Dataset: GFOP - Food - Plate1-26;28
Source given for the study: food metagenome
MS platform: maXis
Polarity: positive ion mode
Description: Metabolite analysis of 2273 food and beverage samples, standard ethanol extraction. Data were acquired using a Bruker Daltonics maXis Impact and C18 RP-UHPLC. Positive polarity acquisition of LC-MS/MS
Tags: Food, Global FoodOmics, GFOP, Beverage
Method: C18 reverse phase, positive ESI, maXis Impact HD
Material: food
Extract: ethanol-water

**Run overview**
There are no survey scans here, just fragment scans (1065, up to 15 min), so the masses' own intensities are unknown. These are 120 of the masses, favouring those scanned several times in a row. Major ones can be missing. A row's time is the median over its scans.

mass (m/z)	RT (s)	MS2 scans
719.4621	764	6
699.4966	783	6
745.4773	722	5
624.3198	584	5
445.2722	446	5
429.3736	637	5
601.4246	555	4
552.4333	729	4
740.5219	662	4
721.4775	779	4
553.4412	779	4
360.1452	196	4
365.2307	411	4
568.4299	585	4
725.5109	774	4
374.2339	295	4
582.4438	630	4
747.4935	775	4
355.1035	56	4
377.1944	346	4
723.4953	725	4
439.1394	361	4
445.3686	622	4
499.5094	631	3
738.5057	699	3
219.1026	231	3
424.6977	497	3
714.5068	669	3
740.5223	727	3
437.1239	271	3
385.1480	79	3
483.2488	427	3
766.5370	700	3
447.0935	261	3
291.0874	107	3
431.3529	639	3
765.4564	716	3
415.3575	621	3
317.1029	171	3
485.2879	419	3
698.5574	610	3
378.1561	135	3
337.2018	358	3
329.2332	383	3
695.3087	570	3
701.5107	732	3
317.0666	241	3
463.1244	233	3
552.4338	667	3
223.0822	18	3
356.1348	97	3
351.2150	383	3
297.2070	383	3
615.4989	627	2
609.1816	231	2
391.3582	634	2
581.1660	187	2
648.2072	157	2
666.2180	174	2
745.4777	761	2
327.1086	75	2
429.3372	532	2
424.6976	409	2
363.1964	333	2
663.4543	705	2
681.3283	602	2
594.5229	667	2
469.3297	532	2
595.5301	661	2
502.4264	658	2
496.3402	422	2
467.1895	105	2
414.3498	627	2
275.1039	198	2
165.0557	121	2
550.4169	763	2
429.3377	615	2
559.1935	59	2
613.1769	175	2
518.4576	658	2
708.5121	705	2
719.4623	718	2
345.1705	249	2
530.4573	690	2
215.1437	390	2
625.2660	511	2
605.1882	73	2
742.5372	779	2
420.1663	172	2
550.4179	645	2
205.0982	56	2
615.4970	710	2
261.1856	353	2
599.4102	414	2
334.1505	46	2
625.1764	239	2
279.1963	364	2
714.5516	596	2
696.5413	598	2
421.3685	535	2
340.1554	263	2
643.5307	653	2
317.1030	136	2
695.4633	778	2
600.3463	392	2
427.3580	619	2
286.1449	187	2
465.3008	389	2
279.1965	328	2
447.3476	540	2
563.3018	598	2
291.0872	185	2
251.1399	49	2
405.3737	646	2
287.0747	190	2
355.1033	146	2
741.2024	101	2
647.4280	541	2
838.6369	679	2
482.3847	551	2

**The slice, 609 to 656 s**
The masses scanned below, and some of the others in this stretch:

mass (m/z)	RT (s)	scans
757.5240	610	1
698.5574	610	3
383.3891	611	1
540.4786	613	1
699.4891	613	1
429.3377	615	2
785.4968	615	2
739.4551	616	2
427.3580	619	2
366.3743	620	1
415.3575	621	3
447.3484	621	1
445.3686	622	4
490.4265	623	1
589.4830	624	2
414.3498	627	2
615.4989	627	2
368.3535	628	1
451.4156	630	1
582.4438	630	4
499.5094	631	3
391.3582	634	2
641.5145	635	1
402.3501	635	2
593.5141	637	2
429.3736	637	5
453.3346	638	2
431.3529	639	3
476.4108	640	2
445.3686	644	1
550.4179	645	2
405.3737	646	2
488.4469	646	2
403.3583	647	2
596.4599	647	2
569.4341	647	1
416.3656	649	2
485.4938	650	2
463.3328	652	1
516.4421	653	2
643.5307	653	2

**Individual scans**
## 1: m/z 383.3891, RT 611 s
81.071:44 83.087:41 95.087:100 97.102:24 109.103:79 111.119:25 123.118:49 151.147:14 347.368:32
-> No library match. No confident formula. Mass differences fit 2 H2O to 347.368. Small ions: 123.118 C9H15+, 97.102 C7H13+, 81.071 C6H9+.

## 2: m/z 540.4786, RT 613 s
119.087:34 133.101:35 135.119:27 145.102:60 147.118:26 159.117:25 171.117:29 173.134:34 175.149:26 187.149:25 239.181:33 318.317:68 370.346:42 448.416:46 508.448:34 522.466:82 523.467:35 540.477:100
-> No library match. No confident formula. Small ions: 173.134 C13H17+, 171.117 C13H15+, 159.117 C12H15+, 147.118 C11H15+, 145.102 C11H13+, 133.101 C10H13+, 119.087 C9H11+.

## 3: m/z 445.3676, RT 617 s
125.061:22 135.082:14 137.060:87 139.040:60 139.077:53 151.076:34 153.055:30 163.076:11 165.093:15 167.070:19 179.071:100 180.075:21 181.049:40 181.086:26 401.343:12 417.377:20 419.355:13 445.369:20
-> Best ion formula, uncertain: C29H49O3+. (p = 0.51).
Peak assignments:
  125.061 C7H9O2+
  135.082 C9H11O+
  137.060 C8H9O2+
  139.040 C7H7O3+
  139.077 C8H11O2+
  151.076 C9H11O2+
  153.055 C8H9O3+
  163.076 C10H11O2+
  165.093 C10H13O2+
  167.070 C9H11O3+
  179.071 C10H11O3+
  401.343 C27H45O2+
  417.377 C28H49O2+
  419.355 C27H47O3+
  445.369 C29H49O3+ precursor

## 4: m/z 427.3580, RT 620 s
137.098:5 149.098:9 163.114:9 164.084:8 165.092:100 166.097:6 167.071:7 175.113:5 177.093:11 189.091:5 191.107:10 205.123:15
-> The ion is C29H47O2+. (p = 0.94). Class: Prenol lipids.
Structure candidates for C29H46O2 [M+H]+, most likely first:
  0.48 CC(C)=CCCC(C)=CCCC(C)CCCC1(C)CCc2c(C)c(O)c(C)c(C)c2O1
  0.52 none of these
Peak assignments:
  137.098 C9H13O+
  149.098 C10H13O+
  165.092 C10H13O2+
  175.113 C12H15O+
  177.093 C11H13O2+
  191.107 C12H15O2+
  205.123 C13H17O2+

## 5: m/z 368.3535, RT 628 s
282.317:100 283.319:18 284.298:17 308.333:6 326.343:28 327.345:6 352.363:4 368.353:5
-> The ion is C23H46NO2+. (p = 0.99).
Peak assignments:
  282.317 C19H40N+
  308.333 C21H42N+
  326.343 C21H44NO+
  368.353 C23H46NO2+ precursor

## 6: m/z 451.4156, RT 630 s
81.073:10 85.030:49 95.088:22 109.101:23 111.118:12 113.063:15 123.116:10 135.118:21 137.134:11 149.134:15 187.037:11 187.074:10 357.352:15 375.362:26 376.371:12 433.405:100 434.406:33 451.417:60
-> Best ion formula, uncertain: C29H55O3+. (p = 0.56).
Peak assignments:
  85.030 C4H5O2+
  109.101 C8H13+
  111.118 C8H15+
  135.118 C10H15+
  137.134 C10H17+
  149.134 C11H17+
  357.352 C26H45+
  433.405 C29H53O2+
  451.417 C29H55O3+ precursor

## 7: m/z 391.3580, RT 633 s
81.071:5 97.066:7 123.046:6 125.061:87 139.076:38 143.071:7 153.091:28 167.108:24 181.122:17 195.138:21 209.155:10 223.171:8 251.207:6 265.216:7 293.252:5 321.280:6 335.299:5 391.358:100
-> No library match. No confident formula. Small ions: 125.061 C7H9O2+, 97.066 C6H9O+, 81.071 C6H9+.

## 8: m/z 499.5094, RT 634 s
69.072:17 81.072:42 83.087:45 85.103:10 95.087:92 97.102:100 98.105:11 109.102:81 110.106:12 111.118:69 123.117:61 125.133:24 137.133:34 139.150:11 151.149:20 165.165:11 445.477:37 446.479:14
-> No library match. Candidate ion formulas, none certain: C32H67O3+, score 0.78. If right, neutral C32H66O3, [M+H]+. If C32H67O3+: assigned ions: 165.165 C12H21+, 151.149 C11H19+, 139.150 C10H19+, 137.133 C10H17+, 125.133 C9H17+, 123.117 C9H15+, 111.118 C8H15+, 109.102 C8H13+, 97.102 C7H13+, 95.087 C7H11+, 83.087 C6H11+.

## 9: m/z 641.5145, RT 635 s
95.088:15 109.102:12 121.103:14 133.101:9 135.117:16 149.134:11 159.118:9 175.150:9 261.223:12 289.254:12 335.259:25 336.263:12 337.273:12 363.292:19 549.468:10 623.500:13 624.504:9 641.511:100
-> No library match. No confident formula. Small ions: 159.118 C12H15+, 149.134 C11H17+, 135.117 C10H15+, 109.102 C8H13+.

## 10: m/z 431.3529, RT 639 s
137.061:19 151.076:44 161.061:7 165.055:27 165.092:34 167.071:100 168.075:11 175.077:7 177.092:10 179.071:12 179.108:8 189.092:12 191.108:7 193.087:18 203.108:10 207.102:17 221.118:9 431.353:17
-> Best ion formula, uncertain: C28H47O3+. (p = 0.72).
Peak assignments:
  137.061 C8H9O2+
  151.076 C9H11O2+
  161.061 C10H9O2+
  165.055 C9H9O3+
  165.092 C10H13O2+
  167.071 C9H11O3+
  175.077 C11H11O2+
  177.092 C11H13O2+
  179.071 C10H11O3+
  179.108 C11H15O2+
  189.092 C12H13O2+
  191.108 C12H15O2+
  193.087 C11H13O3+
  203.108 C13H15O2+
  207.102 C12H15O3+
  221.118 C13H17O3+
  431.353 C28H47O3+ precursor

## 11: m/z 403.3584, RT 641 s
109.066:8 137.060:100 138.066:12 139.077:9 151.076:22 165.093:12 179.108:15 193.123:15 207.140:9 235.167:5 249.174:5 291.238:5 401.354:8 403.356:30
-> The ion is C27H47O2+. A better scan would help confirm this. (p = 0.97).
Structure candidates for C27H46O2 [M+H]+, most likely first:
  0.28 22R-hydroxycholesterol (LMST01010086), CC(C)CCC(O)C(C)C1CCC2C3CC=C4CC(O)CCC4(C)C3CCC12C
  0.11 25-Hydroxycholesterol, CC(CCCC(C)(C)O)C1CCC2C3CC=C4CC(O)CCC4(C)C3CCC12C
  0.11 cholest-5-ene-3beta,24-diol, CC(C)C(O)CCC(C)C1CCC2C3CC=C4CC(O)CCC4(C)C3CCC12C
  0.10 4beta-hydroxy-cholesterol (LMST01010014), CC(C)CCCC(C)C1CCC2C3CC=C4C(O)C(O)CCC4(C)C3CCC12C
  0.09 26-hydroxycholesterol, CC(CO)CCCC(C)C1CCC2C3CC=C4CC(O)CCC4(C)C3CCC12C
  0.31 none of these
Peak assignments:
  109.066 C7H9O+
  137.060 C8H9O2+
  139.077 C8H11O2+
  151.076 C9H11O2+
  179.108 C11H15O2+
  193.123 C12H17O2+

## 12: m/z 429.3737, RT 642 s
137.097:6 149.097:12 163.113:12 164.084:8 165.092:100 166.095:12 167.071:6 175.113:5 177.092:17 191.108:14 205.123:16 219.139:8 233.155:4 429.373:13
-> Best ion formula, uncertain: C29H49O2+. (p = 0.58).
Peak assignments:
  137.097 C9H13O+
  149.097 C10H13O+
  163.113 C11H15O+
  165.092 C10H13O2+
  175.113 C12H15O+
  177.092 C11H13O2+
  191.108 C12H15O2+
  205.123 C13H17O2+
  219.139 C14H19O2+
  233.155 C15H21O2+
  429.373 C29H49O2+ precursor

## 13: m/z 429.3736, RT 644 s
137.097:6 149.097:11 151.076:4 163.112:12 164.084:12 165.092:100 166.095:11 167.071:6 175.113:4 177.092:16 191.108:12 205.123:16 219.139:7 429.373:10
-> Best ion formula, uncertain: C29H49O2+. (p = 0.58).
Peak assignments:
  137.097 C9H13O+
  149.097 C10H13O+
  151.076 C9H11O2+
  163.112 C11H15O+
  164.084 C10H12O2+•
  165.092 C10H13O2+
  175.113 C12H15O+
  177.092 C11H13O2+
  191.108 C12H15O2+
  205.123 C13H17O2+
  219.139 C14H19O2+
  429.373 C29H49O2+ precursor

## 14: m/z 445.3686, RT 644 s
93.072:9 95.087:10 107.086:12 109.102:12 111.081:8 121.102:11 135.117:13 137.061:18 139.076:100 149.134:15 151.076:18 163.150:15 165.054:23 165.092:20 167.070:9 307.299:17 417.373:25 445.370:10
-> The ion is C29H49O3+. (p = 0.98).
Peak assignments:
  95.087 C7H11+
  107.086 C8H11+
  109.102 C8H13+
  111.081 C7H11O+
  121.102 C9H13+
  135.117 C10H15+
  137.061 C8H9O2+
  139.076 C8H11O2+
  149.134 C11H17+
  151.076 C9H11O2+
  163.150 C12H19+
  165.092 C10H13O2+
  417.373 C28H49O2+
  445.370 C29H49O3+ precursor

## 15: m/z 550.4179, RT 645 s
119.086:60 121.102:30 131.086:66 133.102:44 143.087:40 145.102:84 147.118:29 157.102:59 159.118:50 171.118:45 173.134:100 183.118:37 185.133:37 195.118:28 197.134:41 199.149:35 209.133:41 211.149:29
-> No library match. No confident formula. Small ions: 173.134 C13H17+, 171.118 C13H15+, 159.118 C12H15+, 157.102 C12H13+, 147.118 C11H15+, 145.102 C11H13+, 143.087 C11H11+, 133.102 C10H13+, 131.086 C10H11+, 121.102 C9H13+, 119.086 C9H11+.

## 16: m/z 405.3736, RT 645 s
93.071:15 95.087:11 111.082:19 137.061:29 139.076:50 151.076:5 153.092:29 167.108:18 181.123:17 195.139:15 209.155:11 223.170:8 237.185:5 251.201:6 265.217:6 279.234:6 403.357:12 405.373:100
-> Formula only (level 4): ion C27H49O2+; adduct uncertain.
Peak assignments:
  93.071 C7H9+
  95.087 C7H11+
  111.082 C7H11O+
  137.061 C8H9O2+
  139.076 C8H11O2+
  151.076 C9H11O2+
  153.092 C9H13O2+
  167.108 C10H15O2+
  181.123 C11H17O2+
  195.139 C12H19O2+
  209.155 C13H21O2+
  223.170 C14H23O2+
  237.185 C15H25O2+
  251.201 C16H27O2+
  265.217 C17H29O2+
  279.234 C18H31O2+
  405.373 C27H49O2+ precursor

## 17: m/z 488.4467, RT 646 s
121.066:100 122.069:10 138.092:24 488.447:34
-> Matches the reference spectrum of N-Tetracosanoyltyramine. Formula C32H57NO2, ion [M+H]+, structure CCCCCCCCCCCCCCCCCCCCCCCC(=O)NCCc1ccc(O)cc1. The spectrum does not place double bonds or branches. Class: Benzenoids / Phenols.
Peak assignments:
  121.066 C8H9O+
  138.092 C8H12NO+
  488.447 C32H58NO2+ precursor

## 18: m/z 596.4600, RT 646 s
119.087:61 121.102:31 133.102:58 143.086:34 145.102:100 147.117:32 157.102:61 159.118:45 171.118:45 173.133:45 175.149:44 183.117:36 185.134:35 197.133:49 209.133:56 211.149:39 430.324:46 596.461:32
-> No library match. Candidate ion formulas, none certain: C40H58N3O+, score 0.13. Small ions: 173.133 C13H17+, 171.118 C13H15+, 159.118 C12H15+, 157.102 C12H13+, 147.117 C11H15+, 145.102 C11H13+, 143.086 C11H11+, 133.102 C10H13+, 121.102 C9H13+, 119.087 C9H11+.

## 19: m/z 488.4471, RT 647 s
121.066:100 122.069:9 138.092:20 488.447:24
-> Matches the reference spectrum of N-Tetracosanoyltyramine. Formula C32H57NO2, ion [M+H]+, structure c1cc(CCNC(=O)CCCCCCCCCCCCCCCCCCCCCCC)ccc1O. Branching and double-bond position are not determined by this spectrum. (Phenols).
Peak assignments:
  121.066 C8H9O+
  138.092 C8H12NO+
  488.447 C32H58NO2+ precursor

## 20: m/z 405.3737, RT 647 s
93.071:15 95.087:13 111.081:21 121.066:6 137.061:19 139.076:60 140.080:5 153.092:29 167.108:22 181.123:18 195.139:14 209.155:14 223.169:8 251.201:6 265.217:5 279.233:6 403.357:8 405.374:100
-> Level 4: C27H49O2+.
Peak assignments:
  93.071 C7H9+
  95.087 C7H11+
  111.081 C7H11O+
  121.066 C8H9O+
  137.061 C8H9O2+
  139.076 C8H11O2+
  153.092 C9H13O2+
  167.108 C10H15O2+
  181.123 C11H17O2+
  195.139 C12H19O2+
  209.155 C13H21O2+
  251.201 C16H27O2+
  265.217 C17H29O2+
  279.233 C18H31O2+
  405.374 C27H49O2+ precursor

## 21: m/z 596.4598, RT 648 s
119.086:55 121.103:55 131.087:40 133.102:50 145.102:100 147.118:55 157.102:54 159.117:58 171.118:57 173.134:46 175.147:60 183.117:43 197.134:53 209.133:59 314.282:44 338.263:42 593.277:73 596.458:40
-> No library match. No confident formula. Small ions: 173.134 C13H17+, 171.118 C13H15+, 157.102 C12H13+, 147.118 C11H15+, 145.102 C11H13+, 133.102 C10H13+, 131.087 C10H11+, 121.103 C9H13+, 119.086 C9H11+.

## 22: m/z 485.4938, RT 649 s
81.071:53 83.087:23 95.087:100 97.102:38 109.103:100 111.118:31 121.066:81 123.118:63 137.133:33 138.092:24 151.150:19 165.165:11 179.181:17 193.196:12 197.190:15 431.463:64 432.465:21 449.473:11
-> C31H65O3+; most likely C31H64O3 as [M+H]+. No structure assigned. (p = 0.93). Class: Fatty Acyls.
Structure candidates for C31H64O3 [M+H]+, most likely first:
  0.10 4-methyltriacontane-3,9,11-triol, CCCCCCCCCCCCCCCCCCCC(O)CC(O)CCCCC(C)C(O)CC
  0.90 none of these
Peak assignments:
  81.071 C6H9+
  83.087 C6H11+
  95.087 C7H11+
  97.102 C7H13+
  109.103 C8H13+
  111.118 C8H15+
  123.118 C9H15+
  137.133 C10H17+
  151.150 C11H19+
  165.165 C12H21+
  179.181 C13H23+
  193.196 C14H25+
  197.190 C13H25O+
  431.463 C31H59+
  449.473 C31H61O+

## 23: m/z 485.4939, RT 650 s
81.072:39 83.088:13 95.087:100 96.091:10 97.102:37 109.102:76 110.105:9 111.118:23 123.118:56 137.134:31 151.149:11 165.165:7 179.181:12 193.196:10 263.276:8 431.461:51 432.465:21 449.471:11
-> C31H65O3+; most likely C31H64O3 as [M+H]+. No structure assigned. (p = 0.94). Class: Fatty Acyls.
Structure candidates for C31H64O3 [M+H]+, most likely first:
  0.10 4-methyltriacontane-3,9,11-triol, CCCCCCCCCCCCCCCCCCCC(O)CC(O)CCCCC(C)C(O)CC
  0.90 none of these
Peak assignments:
  95.087 C7H11+
  97.102 C7H13+
  109.102 C8H13+
  111.118 C8H15+
  123.118 C9H15+
  137.134 C10H17+
  151.149 C11H19+
  165.165 C12H21+
  179.181 C13H23+
  193.196 C14H25+
  263.276 C19H35+

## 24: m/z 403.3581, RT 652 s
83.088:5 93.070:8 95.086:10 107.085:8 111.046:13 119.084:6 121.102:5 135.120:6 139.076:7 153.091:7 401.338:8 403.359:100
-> [M+H]+ of C27H46O2; a weak lead is 25-Hydroxycholesterol, CC(CCCC(C)(C)O)C1CCC2C3CC=C4CC(O)CCC4(C)C3CCC12C or something close to it. (p = 0.66).
Peak assignments:
  93.070 C7H9+
  95.086 C7H11+
  107.085 C8H11+
  111.046 C6H7O2+
  121.102 C9H13+
  139.076 C8H11O2+
  153.091 C9H13O2+
  403.359 C27H47O2+ precursor

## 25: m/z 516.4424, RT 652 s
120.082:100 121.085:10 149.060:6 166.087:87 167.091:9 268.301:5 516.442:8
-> C33H57NO3, [M+H]+, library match (level 2). SMILES C(CCCCCCCCCCCCCCCC)CCCCCCC(=O)NC(Cc1ccccc1)C(=O)O Chain, branch and double-bond positions are not determined.
Peak assignments:
  120.082 C8H10N+
  149.060 C9H9O2+
  166.087 C9H12NO2+
  268.301 C18H38N+
  516.442 C33H58NO3+ precursor

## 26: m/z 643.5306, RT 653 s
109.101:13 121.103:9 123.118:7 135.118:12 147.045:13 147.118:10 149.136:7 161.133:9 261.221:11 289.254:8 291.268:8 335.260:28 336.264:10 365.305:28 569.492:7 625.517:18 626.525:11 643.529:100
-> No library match. No confident formula. Small ions: 161.133 C12H17+, 147.118 C11H15+, 135.118 C10H15+, 123.118 C9H15+, 121.103 C9H13+, 109.101 C8H13+.

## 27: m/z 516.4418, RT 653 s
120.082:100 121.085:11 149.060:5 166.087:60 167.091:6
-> [M+H]+ of C33H57NO3; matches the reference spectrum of CCCCCCCCCCCCCCCCCCCCCCCC(=O)NC(Cc1ccccc1)C(=O)O. Branching and double-bond position are not determined by this spectrum.
Peak assignments:
  120.082 C8H10N+
  149.060 C9H9O2+
  166.087 C9H12NO2+

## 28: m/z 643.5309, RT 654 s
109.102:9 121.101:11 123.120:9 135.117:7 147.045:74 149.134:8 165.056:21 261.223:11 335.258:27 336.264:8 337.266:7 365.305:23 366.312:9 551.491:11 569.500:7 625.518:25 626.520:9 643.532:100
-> C41H71O5+; most likely C41H70O5 as [M+H]+. No structure assigned. (p = 0.91). Class: Glycerolipids.
Peak assignments:
  109.102 C8H13+
  121.101 C9H13+
  135.117 C10H15+
  147.045 C9H7O2+
  165.056 C9H9O3+
  261.223 C18H29O+
  643.532 C41H71O5+ precursor

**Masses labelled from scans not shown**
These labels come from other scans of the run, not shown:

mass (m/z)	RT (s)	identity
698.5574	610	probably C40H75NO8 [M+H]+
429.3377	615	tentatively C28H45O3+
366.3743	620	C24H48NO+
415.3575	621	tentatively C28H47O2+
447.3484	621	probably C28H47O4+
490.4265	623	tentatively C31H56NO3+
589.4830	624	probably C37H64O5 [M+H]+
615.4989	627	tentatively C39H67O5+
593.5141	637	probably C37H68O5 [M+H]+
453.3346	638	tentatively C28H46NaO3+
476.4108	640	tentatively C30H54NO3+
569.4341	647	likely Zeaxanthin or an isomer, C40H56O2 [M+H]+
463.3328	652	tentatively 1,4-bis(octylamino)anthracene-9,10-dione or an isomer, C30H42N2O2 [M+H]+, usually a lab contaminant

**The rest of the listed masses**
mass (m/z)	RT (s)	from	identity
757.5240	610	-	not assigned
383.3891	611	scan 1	not assigned
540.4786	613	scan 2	not assigned
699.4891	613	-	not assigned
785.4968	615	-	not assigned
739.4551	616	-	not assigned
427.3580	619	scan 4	C29H47O2+
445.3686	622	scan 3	tentatively C29H49O3+
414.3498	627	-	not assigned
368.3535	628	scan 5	C23H46NO2+
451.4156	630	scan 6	tentatively C29H55O3+
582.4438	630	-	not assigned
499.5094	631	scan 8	not assigned
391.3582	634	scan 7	not assigned
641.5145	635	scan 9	not assigned
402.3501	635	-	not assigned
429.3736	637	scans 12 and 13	tentatively C29H49O2+
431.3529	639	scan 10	tentatively C28H47O3+
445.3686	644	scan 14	C29H49O3+
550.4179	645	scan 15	not assigned
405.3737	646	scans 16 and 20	C27H49O2+
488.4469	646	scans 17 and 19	putatively N-Tetracosanoyltyramine or an isomer, C32H57NO2 [M+H]+
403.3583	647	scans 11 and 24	tentatively 25-Hydroxycholesterol or an isomer, C27H46O2 [M+H]+
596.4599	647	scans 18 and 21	not assigned
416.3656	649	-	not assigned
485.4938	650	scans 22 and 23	probably C31H64O3 [M+H]+
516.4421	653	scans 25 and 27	putatively CCCCCCCCCCCCCCCCCCCCCCCC(=O)NC(Cc1ccccc1)C(=O)O or an isomer, C33H57NO3 [M+H]+
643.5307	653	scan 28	probably C41H70O5 [M+H]+